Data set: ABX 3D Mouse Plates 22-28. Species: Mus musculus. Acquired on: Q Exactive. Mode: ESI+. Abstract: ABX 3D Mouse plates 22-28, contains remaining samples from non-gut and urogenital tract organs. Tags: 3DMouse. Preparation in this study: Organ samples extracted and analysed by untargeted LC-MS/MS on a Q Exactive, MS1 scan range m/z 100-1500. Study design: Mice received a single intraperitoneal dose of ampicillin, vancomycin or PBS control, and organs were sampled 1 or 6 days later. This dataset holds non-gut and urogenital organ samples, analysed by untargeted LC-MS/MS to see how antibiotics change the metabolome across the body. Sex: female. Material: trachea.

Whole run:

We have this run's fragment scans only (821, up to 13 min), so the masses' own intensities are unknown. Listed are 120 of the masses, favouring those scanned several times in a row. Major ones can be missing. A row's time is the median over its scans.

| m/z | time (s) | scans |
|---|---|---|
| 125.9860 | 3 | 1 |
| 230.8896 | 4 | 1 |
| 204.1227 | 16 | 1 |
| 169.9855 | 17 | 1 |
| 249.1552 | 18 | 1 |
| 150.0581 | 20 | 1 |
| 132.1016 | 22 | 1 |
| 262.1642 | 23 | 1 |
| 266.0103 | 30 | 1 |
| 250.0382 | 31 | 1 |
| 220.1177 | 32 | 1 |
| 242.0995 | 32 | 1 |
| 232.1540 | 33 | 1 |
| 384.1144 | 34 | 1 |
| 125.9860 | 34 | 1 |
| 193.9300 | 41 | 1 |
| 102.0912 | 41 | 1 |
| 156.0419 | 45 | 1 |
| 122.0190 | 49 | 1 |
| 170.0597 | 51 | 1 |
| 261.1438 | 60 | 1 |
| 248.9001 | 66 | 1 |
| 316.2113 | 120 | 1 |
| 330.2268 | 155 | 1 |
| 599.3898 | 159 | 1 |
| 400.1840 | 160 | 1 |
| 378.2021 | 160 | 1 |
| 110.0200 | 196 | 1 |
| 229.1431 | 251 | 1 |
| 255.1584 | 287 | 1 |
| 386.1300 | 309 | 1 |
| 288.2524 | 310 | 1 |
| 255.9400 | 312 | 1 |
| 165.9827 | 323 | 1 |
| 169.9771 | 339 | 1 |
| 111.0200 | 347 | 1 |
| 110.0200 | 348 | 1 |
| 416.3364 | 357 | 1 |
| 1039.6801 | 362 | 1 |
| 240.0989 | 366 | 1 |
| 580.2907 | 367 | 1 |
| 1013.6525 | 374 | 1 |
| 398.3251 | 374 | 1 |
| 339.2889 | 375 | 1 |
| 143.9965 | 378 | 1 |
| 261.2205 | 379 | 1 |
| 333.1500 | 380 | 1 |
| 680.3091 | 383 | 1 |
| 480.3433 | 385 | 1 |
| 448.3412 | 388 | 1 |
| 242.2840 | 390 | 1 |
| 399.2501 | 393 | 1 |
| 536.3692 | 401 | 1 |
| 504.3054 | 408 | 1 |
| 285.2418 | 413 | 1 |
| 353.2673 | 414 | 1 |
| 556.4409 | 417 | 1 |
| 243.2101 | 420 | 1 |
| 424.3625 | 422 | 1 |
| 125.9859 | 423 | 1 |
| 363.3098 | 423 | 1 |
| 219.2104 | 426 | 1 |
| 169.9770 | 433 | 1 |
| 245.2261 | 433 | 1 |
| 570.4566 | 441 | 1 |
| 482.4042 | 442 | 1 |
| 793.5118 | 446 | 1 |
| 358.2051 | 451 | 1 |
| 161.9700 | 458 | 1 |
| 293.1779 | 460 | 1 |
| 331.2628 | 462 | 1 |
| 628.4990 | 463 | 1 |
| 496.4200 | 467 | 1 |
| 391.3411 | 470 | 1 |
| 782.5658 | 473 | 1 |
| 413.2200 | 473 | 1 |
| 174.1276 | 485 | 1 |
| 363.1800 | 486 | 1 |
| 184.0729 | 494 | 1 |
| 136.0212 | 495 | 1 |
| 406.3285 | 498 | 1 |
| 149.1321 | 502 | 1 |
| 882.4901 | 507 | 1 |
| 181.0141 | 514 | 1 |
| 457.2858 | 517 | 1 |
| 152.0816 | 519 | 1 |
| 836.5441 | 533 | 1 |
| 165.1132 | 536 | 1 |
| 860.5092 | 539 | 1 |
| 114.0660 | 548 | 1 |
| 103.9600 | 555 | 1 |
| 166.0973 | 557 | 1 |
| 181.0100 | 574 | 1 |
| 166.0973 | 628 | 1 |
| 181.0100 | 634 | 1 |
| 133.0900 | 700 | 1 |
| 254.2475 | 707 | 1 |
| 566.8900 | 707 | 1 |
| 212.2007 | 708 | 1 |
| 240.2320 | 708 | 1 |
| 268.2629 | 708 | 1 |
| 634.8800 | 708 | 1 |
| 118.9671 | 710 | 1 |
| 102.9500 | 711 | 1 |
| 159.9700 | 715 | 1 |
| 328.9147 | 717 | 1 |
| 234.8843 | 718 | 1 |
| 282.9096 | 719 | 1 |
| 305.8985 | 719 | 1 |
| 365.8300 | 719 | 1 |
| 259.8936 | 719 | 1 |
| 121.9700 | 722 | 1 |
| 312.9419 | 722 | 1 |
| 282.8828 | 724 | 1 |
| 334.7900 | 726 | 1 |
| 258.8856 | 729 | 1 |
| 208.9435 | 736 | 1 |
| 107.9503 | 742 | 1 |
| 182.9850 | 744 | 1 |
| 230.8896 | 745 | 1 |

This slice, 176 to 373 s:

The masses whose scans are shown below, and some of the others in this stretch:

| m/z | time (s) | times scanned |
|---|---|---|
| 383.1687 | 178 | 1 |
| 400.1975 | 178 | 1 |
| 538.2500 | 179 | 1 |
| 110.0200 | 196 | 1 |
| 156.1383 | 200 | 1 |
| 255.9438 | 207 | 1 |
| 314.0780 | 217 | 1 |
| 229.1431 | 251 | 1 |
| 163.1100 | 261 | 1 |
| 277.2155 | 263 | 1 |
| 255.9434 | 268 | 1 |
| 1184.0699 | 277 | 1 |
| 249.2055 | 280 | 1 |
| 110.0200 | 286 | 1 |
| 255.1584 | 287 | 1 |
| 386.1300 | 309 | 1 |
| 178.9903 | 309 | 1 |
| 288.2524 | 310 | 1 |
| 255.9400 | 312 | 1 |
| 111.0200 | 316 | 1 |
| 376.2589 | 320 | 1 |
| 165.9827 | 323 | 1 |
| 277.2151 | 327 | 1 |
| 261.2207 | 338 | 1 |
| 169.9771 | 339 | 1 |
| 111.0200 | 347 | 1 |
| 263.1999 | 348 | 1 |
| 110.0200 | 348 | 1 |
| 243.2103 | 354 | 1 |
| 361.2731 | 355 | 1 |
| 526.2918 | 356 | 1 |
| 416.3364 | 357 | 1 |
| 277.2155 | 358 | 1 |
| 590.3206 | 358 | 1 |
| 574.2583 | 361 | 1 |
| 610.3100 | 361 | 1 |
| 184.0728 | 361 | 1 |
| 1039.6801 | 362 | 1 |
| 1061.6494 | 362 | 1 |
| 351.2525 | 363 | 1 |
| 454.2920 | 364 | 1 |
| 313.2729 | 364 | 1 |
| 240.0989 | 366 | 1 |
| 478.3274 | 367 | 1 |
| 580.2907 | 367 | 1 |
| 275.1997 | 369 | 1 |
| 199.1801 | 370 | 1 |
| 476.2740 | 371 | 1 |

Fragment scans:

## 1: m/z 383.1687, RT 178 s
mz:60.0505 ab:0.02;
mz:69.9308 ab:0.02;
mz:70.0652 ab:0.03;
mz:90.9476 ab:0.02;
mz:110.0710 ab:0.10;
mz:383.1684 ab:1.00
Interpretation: Fragments with one fitting formula: 110.0710 C5H8N3+, 70.0652 C4H8N+. Commonly read as 110.0710 (histidine immonium), 70.0652 (proline immonium), though other structures fit.

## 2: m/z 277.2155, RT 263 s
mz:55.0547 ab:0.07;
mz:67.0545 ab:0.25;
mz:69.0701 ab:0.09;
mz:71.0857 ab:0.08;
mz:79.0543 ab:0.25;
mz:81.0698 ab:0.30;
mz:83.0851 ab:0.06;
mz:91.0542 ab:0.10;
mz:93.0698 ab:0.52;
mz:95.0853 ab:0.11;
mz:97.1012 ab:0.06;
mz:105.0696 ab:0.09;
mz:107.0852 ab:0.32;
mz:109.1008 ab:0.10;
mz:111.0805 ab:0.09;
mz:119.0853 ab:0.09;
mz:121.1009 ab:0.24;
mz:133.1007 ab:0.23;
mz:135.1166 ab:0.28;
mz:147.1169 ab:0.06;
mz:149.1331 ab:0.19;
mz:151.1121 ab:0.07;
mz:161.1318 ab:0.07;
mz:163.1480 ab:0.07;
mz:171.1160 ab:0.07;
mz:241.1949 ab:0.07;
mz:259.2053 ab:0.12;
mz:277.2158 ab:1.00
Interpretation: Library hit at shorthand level: FA 18:3;O | C18H30O3 | [M+H-H2O]+. Class: fatty acid.
Peaks: 55.0547: C4H7+ | 67.0545: C5H7+ | 69.0701: C5H9+ | 79.0543: C6H7+ | 81.0698: C6H9+ | 83.0851: C6H11+ | 91.0542: C7H7+ | 93.0698: C7H9+ | 95.0853: C7H11+ | 97.1012: C7H13+ | 105.0696: C8H9+ | 107.0852: C8H11+ | 109.1008: C8H13+ | 111.0805: C7H11O+ | 119.0853: C9H11+ | 121.1009: C9H13+ | 133.1007: C10H13+ | 135.1166: C10H15+ | 147.1169: C11H15+ | 149.1331: C11H17+ | 161.1318: C12H17+ | 163.1480: C12H19+ | 241.1949: C18H25+ | 259.2053: C18H27O+ | 277.2158: C18H29O2+ (precursor)

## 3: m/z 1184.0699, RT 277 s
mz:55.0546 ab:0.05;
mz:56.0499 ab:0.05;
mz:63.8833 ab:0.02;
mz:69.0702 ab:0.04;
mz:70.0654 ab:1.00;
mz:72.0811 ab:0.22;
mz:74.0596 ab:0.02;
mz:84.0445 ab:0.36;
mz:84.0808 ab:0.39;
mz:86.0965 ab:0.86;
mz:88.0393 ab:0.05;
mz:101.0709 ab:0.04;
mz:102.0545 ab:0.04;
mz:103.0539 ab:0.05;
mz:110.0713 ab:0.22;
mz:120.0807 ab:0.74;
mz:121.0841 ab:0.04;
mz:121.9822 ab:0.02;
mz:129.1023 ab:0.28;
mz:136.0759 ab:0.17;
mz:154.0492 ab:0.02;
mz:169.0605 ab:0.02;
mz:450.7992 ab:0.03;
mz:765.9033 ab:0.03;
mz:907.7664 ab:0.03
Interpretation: Fragments with one fitting formula: 136.0759 C8H10NO+, 129.1023 C6H13N2O+, 120.0807 C8H10N+, 110.0713 C5H8N3+, 88.0393 C3H6NO2+, 86.0965 C5H12N+, 84.0808 C5H10N+, 84.0445 C4H6NO+, 72.0811 C4H10N+, 70.0654 C4H8N+. Commonly read as 136.0759 (tyrosine immonium), 120.0807 (phenylalanine immonium), 110.0713 (histidine immonium), though other structures fit.

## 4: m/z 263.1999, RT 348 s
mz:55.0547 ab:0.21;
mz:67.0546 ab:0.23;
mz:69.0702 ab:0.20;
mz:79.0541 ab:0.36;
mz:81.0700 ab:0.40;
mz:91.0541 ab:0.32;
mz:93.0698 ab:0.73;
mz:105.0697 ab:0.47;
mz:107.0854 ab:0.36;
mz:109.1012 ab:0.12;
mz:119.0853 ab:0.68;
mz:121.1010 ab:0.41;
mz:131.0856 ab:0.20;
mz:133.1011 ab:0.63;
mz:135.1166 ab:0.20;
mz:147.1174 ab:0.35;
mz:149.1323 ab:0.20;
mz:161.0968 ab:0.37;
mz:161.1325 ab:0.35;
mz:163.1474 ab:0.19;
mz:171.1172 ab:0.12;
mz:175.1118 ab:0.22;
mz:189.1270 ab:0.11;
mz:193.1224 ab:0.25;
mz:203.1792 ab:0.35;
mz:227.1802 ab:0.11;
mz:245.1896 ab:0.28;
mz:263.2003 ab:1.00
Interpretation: Ion formula C17H27O2+; adduct and structure open. Confidence 1.00.
Peaks: 55.0547: C4H7+ | 67.0546: C5H7+ | 69.0702: C5H9+ | 79.0541: C6H7+ | 81.0700: C6H9+ | 91.0541: C7H7+ | 93.0698: C7H9+ | 105.0697: C8H9+ | 107.0854: C8H11+ | 109.1012: C8H13+ | 119.0853: C9H11+ | 121.1010: C9H13+ | 131.0856: C10H11+ | 133.1011: C10H13+ | 135.1166: C10H15+ | 147.1174: C11H15+ | 149.1323: C11H17+ | 161.0968: C11H13O+ | 161.1325: C12H17+ | 163.1474: C12H19+ | 175.1118: C12H15O+ | 189.1270: C13H17O+ | 193.1224: C12H17O2+ | 203.1792: C15H23+ | 227.1802: C17H23+ | 245.1896: C17H25O+ | 263.2003: C17H27O2+ (precursor)

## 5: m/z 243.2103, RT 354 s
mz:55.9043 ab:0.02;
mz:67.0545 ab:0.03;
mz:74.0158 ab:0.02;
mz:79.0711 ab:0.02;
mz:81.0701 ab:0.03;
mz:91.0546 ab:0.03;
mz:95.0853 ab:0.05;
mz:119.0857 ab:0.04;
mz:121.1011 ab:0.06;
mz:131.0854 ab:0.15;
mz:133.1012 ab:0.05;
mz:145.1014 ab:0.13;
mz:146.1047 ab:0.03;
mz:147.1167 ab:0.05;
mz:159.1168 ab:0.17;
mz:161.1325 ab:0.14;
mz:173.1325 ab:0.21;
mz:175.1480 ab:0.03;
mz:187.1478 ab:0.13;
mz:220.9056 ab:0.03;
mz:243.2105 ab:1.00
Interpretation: Ion formula C18H27+; adduct and structure open. Confidence 1.00.
Peaks: 67.0545: C5H7+ | 81.0701: C6H9+ | 91.0546: C7H7+ | 95.0853: C7H11+ | 119.0857: C9H11+ | 121.1011: C9H13+ | 131.0854: C10H11+ | 133.1012: C10H13+ | 145.1014: C11H13+ | 147.1167: C11H15+ | 159.1168: C12H15+ | 161.1325: C12H17+ | 173.1325: C13H17+ | 175.1480: C13H19+ | 187.1478: C14H19+ | 243.2105: C18H27+ (precursor)
Structure candidates for C18H28O [M+H-H2O]+, most likely first: CCC=CCC=CCC=CC=CC(O)CC=CCC (in silico), p=0.04 | CCC=CCC=CC=CC(O)CC=CCC=CCC (in silico), p=0.03 | CCC=CCC=CCC=CCC=CC=CC(O)CC (in silico), p=0.03 | not listed, p=0.90

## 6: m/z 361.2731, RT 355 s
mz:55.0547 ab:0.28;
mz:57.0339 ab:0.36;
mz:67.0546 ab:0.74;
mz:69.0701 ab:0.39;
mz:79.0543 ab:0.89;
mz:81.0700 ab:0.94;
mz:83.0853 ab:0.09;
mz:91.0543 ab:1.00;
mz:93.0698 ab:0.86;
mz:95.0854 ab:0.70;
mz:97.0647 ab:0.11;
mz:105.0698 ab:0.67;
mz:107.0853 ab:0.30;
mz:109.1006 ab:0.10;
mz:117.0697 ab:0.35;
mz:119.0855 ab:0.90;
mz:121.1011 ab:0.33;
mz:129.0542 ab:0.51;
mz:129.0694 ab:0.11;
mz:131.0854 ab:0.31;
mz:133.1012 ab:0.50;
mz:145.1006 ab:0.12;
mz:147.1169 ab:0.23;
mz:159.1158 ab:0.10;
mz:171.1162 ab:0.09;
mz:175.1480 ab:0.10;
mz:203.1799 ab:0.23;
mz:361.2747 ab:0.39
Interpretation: Ion formula C23H37O3+; adduct and structure open. Confidence 1.00. Likely class: Fatty Acyls.
Peaks: 55.0547: C4H7+ | 57.0339: C3H5O+ | 67.0546: C5H7+ | 69.0701: C5H9+ | 79.0543: C6H7+ | 81.0700: C6H9+ | 83.0853: C6H11+ | 91.0543: C7H7+ | 93.0698: C7H9+ | 95.0854: C7H11+ | 97.0647: C6H9O+ | 105.0698: C8H9+ | 107.0853: C8H11+ | 109.1006: C8H13+ | 117.0697: C9H9+ | 119.0855: C9H11+ | 121.1011: C9H13+ | 129.0542: C6H9O3+ | 129.0694: C10H9+ | 131.0854: C10H11+ | 133.1012: C10H13+ | 145.1006: C11H13+ | 147.1169: C11H15+ | 159.1158: C12H15+ | 171.1162: C13H15+ | 175.1480: C13H19+ | 203.1799: C15H23+ | 361.2747: C23H37O3+ (precursor)

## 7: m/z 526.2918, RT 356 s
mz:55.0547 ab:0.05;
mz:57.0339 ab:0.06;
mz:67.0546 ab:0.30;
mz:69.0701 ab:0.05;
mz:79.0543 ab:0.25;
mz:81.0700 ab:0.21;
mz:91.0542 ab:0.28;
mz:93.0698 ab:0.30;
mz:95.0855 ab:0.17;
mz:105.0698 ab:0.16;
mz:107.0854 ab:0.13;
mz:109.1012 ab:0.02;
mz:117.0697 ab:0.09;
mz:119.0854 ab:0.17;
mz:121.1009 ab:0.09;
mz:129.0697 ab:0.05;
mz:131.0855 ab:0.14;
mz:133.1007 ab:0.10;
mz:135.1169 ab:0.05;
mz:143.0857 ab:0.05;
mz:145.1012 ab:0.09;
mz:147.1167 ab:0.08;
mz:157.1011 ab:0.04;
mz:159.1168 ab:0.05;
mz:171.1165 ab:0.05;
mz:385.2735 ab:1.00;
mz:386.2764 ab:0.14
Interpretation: Level 3: LPE 22:6 | C27H44NO7P | [M+H]+.
Peaks: 55.0547: C4H7+ | 57.0339: C3H5O+ | 67.0546: C5H7+ | 69.0701: C5H9+ | 79.0543: C6H7+ | 81.0700: C6H9+ | 91.0542: C7H7+ | 93.0698: C7H9+ | 95.0855: C7H11+ | 105.0698: C8H9+ | 107.0854: C8H11+ | 117.0697: C9H9+ | 119.0854: C9H11+ | 121.1009: C9H13+ | 129.0697: C10H9+ | 131.0855: C10H11+ | 133.1007: C10H13+ | 135.1169: C10H15+ | 143.0857: C11H11+ | 145.1012: C11H13+ | 147.1167: C11H15+ | 157.1011: C12H13+ | 159.1168: C12H15+ | 171.1165: C13H15+ | 385.2735: C25H37O3+

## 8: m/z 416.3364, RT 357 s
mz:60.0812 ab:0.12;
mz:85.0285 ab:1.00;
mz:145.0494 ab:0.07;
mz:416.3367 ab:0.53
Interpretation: CAR 16:0;O, C23H45NO5, [M+H]+; acylcarnitine by its class-specific fragments.
Peaks: 60.0812: C3H10N+ | 85.0285: C4H5O2+ | 145.0494: C6H9O4+ | 416.3367: C23H46NO5+ (precursor)

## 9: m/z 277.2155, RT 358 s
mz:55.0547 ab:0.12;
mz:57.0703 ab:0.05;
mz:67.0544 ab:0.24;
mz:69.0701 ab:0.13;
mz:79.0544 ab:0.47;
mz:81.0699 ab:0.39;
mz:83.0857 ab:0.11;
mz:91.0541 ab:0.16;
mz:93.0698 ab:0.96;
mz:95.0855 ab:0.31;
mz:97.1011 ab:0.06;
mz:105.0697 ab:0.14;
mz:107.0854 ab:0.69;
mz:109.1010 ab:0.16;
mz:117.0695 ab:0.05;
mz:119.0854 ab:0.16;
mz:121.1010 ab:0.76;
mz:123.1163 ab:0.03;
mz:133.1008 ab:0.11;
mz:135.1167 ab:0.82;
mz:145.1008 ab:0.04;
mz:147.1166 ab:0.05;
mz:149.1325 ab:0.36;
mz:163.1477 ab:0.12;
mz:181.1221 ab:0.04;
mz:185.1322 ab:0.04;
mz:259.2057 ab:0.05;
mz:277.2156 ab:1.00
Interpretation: Ion formula C18H29O2+; adduct and structure open. Confidence 1.00. Likely class: Fatty Acyls.
Peaks: 55.0547: C4H7+ | 57.0703: C4H9+ | 67.0544: C5H7+ | 69.0701: C5H9+ | 79.0544: C6H7+ | 81.0699: C6H9+ | 83.0857: C6H11+ | 91.0541: C7H7+ | 93.0698: C7H9+ | 95.0855: C7H11+ | 97.1011: C7H13+ | 105.0697: C8H9+ | 107.0854: C8H11+ | 109.1010: C8H13+ | 117.0695: C9H9+ | 119.0854: C9H11+ | 121.1010: C9H13+ | 133.1008: C10H13+ | 135.1167: C10H15+ | 145.1008: C11H13+ | 147.1166: C11H15+ | 149.1325: C11H17+ | 163.1477: C12H19+ | 259.2057: C18H27O+ | 277.2156: C18H29O2+ (precursor)

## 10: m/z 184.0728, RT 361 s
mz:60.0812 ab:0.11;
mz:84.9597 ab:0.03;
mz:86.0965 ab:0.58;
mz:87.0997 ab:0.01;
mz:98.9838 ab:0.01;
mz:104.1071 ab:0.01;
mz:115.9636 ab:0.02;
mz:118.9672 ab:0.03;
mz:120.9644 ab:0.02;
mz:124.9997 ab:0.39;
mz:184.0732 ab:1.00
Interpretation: Ion formula C5H15NO4P+; adduct and structure open. Confidence 1.00.
Peaks: 60.0812: C3H10N+ | 86.0965: C5H12N+ | 124.9997: C2H6O4P+ | 184.0732: C5H15NO4P+ (precursor)

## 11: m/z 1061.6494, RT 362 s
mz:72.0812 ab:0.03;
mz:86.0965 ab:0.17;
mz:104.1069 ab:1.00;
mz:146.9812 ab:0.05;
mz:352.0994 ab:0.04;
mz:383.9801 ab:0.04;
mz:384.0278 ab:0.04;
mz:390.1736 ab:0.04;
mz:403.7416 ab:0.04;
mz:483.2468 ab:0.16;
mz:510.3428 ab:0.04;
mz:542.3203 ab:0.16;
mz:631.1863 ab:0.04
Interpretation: Ion formula C52H100N2NaO14P2+; adduct and structure open. Confidence 0.91. Likely class: Glycerophospholipids.
Peaks: 86.0965: C5H12N+ | 104.1069: C5H14NO+ | 146.9812: C2H5NaO4P+

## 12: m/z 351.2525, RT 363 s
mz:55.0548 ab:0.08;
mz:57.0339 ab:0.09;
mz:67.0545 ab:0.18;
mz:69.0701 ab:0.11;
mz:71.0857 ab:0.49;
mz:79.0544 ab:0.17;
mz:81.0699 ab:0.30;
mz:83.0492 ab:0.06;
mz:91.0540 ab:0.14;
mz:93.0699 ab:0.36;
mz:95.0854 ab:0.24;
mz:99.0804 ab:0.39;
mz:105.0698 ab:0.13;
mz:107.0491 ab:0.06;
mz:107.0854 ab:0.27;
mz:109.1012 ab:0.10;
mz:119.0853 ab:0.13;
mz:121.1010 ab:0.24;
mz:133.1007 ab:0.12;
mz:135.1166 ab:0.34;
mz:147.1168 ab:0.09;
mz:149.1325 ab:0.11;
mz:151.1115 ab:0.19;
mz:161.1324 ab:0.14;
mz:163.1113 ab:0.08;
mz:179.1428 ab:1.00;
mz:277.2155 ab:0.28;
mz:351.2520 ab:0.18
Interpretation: Ion formula C21H35O4+; adduct and structure open. Confidence 1.00.
Peaks: 55.0548: C4H7+ | 57.0339: C3H5O+ | 67.0545: C5H7+ | 69.0701: C5H9+ | 71.0857: C5H11+ | 79.0544: C6H7+ | 81.0699: C6H9+ | 83.0492: C5H7O+ | 91.0540: C7H7+ | 93.0699: C7H9+ | 95.0854: C7H11+ | 99.0804: C6H11O+ | 105.0698: C8H9+ | 107.0491: C7H7O+ | 107.0854: C8H11+ | 109.1012: C8H13+ | 119.0853: C9H11+ | 121.1010: C9H13+ | 133.1007: C10H13+ | 135.1166: C10H15+ | 147.1168: C11H15+ | 149.1325: C11H17+ | 151.1115: C10H15O+ | 161.1324: C12H17+ | 163.1113: C11H15O+ | 179.1428: C12H19O+ | 277.2155: C18H29O2+ | 351.2520: C21H35O4+ (precursor)

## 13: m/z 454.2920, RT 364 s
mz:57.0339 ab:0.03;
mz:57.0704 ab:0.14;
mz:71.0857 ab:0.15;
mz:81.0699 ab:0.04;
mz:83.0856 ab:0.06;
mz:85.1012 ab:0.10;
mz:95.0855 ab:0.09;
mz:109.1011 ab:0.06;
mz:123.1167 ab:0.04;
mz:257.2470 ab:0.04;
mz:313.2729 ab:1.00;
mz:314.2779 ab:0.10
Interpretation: LPE 16:0, C21H44NO7P, [M+H]+; lysophosphatidylethanolamine by its class-specific fragments.
Peaks: 57.0704: C4H9+ | 71.0857: C5H11+ | 81.0699: C6H9+ | 83.0856: C6H11+ | 85.1012: C6H13+ | 95.0855: C7H11+ | 109.1011: C8H13+ | 123.1167: C9H15+ | 257.2470: C16H33O2+ | 313.2729: C19H37O3+

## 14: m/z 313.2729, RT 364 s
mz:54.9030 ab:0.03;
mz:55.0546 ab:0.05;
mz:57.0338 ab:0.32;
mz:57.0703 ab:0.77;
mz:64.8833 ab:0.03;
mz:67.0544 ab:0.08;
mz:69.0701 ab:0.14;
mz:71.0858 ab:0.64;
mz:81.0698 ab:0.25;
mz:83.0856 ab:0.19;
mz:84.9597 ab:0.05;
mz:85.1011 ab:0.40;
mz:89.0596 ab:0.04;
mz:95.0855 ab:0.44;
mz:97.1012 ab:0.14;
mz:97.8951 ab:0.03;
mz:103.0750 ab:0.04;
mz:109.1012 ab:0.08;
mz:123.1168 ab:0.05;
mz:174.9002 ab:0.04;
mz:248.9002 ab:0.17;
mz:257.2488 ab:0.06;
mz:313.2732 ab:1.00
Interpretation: Ion formula C19H37O3+; adduct and structure open. Confidence 1.00. Likely class: Glycerolipids. May be an in-source fragment.
Peaks: 55.0546: C4H7+ | 57.0338: C3H5O+ | 57.0703: C4H9+ | 67.0544: C5H7+ | 69.0701: C5H9+ | 71.0858: C5H11+ | 81.0698: C6H9+ | 83.0856: C6H11+ | 85.1011: C6H13+ | 95.0855: C7H11+ | 97.1012: C7H13+ | 103.0750: C5H11O2+ | 109.1012: C8H13+ | 123.1168: C9H15+ | 313.2732: C19H37O3+ (precursor)

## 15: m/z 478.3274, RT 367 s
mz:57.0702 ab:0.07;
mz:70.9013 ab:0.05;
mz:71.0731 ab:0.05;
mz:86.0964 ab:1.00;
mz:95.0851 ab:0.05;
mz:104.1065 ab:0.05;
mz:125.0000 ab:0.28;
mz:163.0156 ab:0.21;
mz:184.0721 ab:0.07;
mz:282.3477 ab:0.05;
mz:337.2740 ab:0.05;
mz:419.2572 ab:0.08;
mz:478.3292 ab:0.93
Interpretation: Ion formula C24H49NO6P+; adduct and structure open. Confidence 1.00. Likely class: Glycerophospholipids.
Peaks: 57.0702: C4H9+ | 86.0964: C5H12N+ | 95.0851: C7H11+ | 104.1065: C5H14NO+ | 125.0000: C2H6O4P+ | 163.0156: C5H8O4P+ | 337.2740: C21H37O3+ | 478.3292: C24H49NO6P+ (precursor)

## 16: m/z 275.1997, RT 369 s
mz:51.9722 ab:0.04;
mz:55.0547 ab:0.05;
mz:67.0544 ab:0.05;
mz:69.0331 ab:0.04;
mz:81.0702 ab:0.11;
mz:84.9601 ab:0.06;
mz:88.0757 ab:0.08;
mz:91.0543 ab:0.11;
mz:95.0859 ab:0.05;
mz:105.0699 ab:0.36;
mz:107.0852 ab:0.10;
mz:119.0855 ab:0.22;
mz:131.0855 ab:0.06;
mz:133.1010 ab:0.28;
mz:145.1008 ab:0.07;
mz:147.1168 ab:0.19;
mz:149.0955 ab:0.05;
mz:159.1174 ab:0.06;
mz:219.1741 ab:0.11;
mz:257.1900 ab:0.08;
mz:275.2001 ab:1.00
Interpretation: Ion formula C18H27O2+; adduct and structure open. Confidence 1.00. Likely class: Fatty Acyls.
Peaks: 55.0547: C4H7+ | 67.0544: C5H7+ | 69.0331: C4H5O+ | 81.0702: C6H9+ | 91.0543: C7H7+ | 95.0859: C7H11+ | 105.0699: C8H9+ | 107.0852: C8H11+ | 119.0855: C9H11+ | 131.0855: C10H11+ | 133.1010: C10H13+ | 145.1008: C11H13+ | 147.1168: C11H15+ | 149.0955: C10H13O+ | 159.1174: C12H15+ | 219.1741: C15H23O+ | 257.1900: C18H25O+ | 275.2001: C18H27O2+ (precursor)

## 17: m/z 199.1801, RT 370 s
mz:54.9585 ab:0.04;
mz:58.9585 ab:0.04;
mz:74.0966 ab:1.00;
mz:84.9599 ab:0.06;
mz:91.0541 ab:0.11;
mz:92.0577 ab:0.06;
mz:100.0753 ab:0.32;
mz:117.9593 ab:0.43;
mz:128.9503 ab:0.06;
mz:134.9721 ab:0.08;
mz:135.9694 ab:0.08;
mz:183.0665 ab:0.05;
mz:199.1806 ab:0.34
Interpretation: Ion C11H23N2O+, likely [M+H]+ of C11H22N2O; structure open. Confidence 0.93. Likely class: Organic carbonic acids and derivatives.
Peaks: 74.0966: C4H12N+ | 91.0541: C7H7+ | 100.0753: C5H10NO+ | 199.1806: C11H23N2O+ (precursor)
Structure candidates for C11H22N2O [M+H]+, most likely first: 3-cyclohexyl-1,1-diethylurea, CCN(CC)C(=O)NC1CCCCC1, p=0.38 | not listed, p=0.62

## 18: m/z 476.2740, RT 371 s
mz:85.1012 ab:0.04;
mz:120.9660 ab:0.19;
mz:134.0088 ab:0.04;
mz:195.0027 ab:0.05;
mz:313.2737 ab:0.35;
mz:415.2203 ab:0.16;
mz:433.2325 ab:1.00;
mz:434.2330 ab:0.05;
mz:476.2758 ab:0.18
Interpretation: LPE 16:0, C21H44NO7P, [M+Na]+ (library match). The spectrum gives chain length, not branching or attachment site. Compound class: lysophosphatidylethanolamine.
Peaks: 85.1012: C6H13+ | 195.0027: C3H9NaO6P+ | 313.2737: C19H37O3+ | 415.2203: C19H37NaO6P+ | 433.2325: C19H39NaO7P+ | 476.2758: C21H44NNaO7P+ (precursor)

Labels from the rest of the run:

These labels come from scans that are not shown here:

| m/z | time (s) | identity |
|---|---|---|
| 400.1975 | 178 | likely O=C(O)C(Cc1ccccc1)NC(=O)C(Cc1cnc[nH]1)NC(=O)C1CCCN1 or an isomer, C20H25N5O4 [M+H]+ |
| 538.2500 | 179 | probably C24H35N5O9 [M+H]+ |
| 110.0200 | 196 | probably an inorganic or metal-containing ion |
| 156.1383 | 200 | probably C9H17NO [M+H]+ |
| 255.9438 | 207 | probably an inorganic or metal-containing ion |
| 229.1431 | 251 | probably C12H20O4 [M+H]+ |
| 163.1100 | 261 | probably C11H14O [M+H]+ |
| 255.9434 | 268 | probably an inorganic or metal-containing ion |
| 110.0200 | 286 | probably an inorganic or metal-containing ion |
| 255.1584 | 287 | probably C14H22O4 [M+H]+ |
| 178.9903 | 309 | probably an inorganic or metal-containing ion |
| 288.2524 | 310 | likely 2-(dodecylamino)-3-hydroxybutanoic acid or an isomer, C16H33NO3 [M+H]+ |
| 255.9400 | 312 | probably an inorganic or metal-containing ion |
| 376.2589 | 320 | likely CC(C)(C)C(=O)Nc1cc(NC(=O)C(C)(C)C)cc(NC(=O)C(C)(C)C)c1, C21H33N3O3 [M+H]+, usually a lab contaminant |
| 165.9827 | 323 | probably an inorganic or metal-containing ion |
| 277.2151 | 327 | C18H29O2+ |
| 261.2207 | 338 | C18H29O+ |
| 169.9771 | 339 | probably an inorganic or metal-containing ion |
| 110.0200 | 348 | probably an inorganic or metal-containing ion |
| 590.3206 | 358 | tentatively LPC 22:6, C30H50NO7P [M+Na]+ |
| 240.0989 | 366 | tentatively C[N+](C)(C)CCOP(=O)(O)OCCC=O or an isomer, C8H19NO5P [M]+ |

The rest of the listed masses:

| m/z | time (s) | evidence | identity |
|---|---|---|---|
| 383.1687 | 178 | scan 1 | unassigned |
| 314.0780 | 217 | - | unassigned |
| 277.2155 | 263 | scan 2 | putatively FA 18:3;O, C18H30O3 [M+H-H2O]+ |
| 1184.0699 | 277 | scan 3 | unassigned |
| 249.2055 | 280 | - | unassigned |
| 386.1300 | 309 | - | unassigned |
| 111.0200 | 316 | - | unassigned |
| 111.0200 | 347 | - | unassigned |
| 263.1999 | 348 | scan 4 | C17H27O2+ |
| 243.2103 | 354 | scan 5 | C18H27+ |
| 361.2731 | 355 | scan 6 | C23H37O3+ |
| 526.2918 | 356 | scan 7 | LPE 22:6, C27H44NO7P [M+H]+ |
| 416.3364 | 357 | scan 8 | CAR 16:0;O, C23H45NO5 [M+H]+ |
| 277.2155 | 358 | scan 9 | C18H29O2+ |
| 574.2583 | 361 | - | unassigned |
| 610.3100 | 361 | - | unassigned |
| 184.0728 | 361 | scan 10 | C5H15NO4P+ |
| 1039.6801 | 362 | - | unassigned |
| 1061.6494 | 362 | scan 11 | C52H100N2NaO14P2+ |
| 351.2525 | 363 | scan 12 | C21H35O4+ |
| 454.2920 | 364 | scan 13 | LPE 16:0, C21H44NO7P [M+H]+ |
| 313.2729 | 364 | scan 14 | C19H37O3+ |
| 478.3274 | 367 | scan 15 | C24H49NO6P+ |
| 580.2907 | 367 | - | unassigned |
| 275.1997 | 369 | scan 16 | C18H27O2+ |
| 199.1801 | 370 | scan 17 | probably C11H22N2O [M+H]+ |
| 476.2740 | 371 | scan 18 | putatively LPE 16:0, C21H44NO7P [M+Na]+ |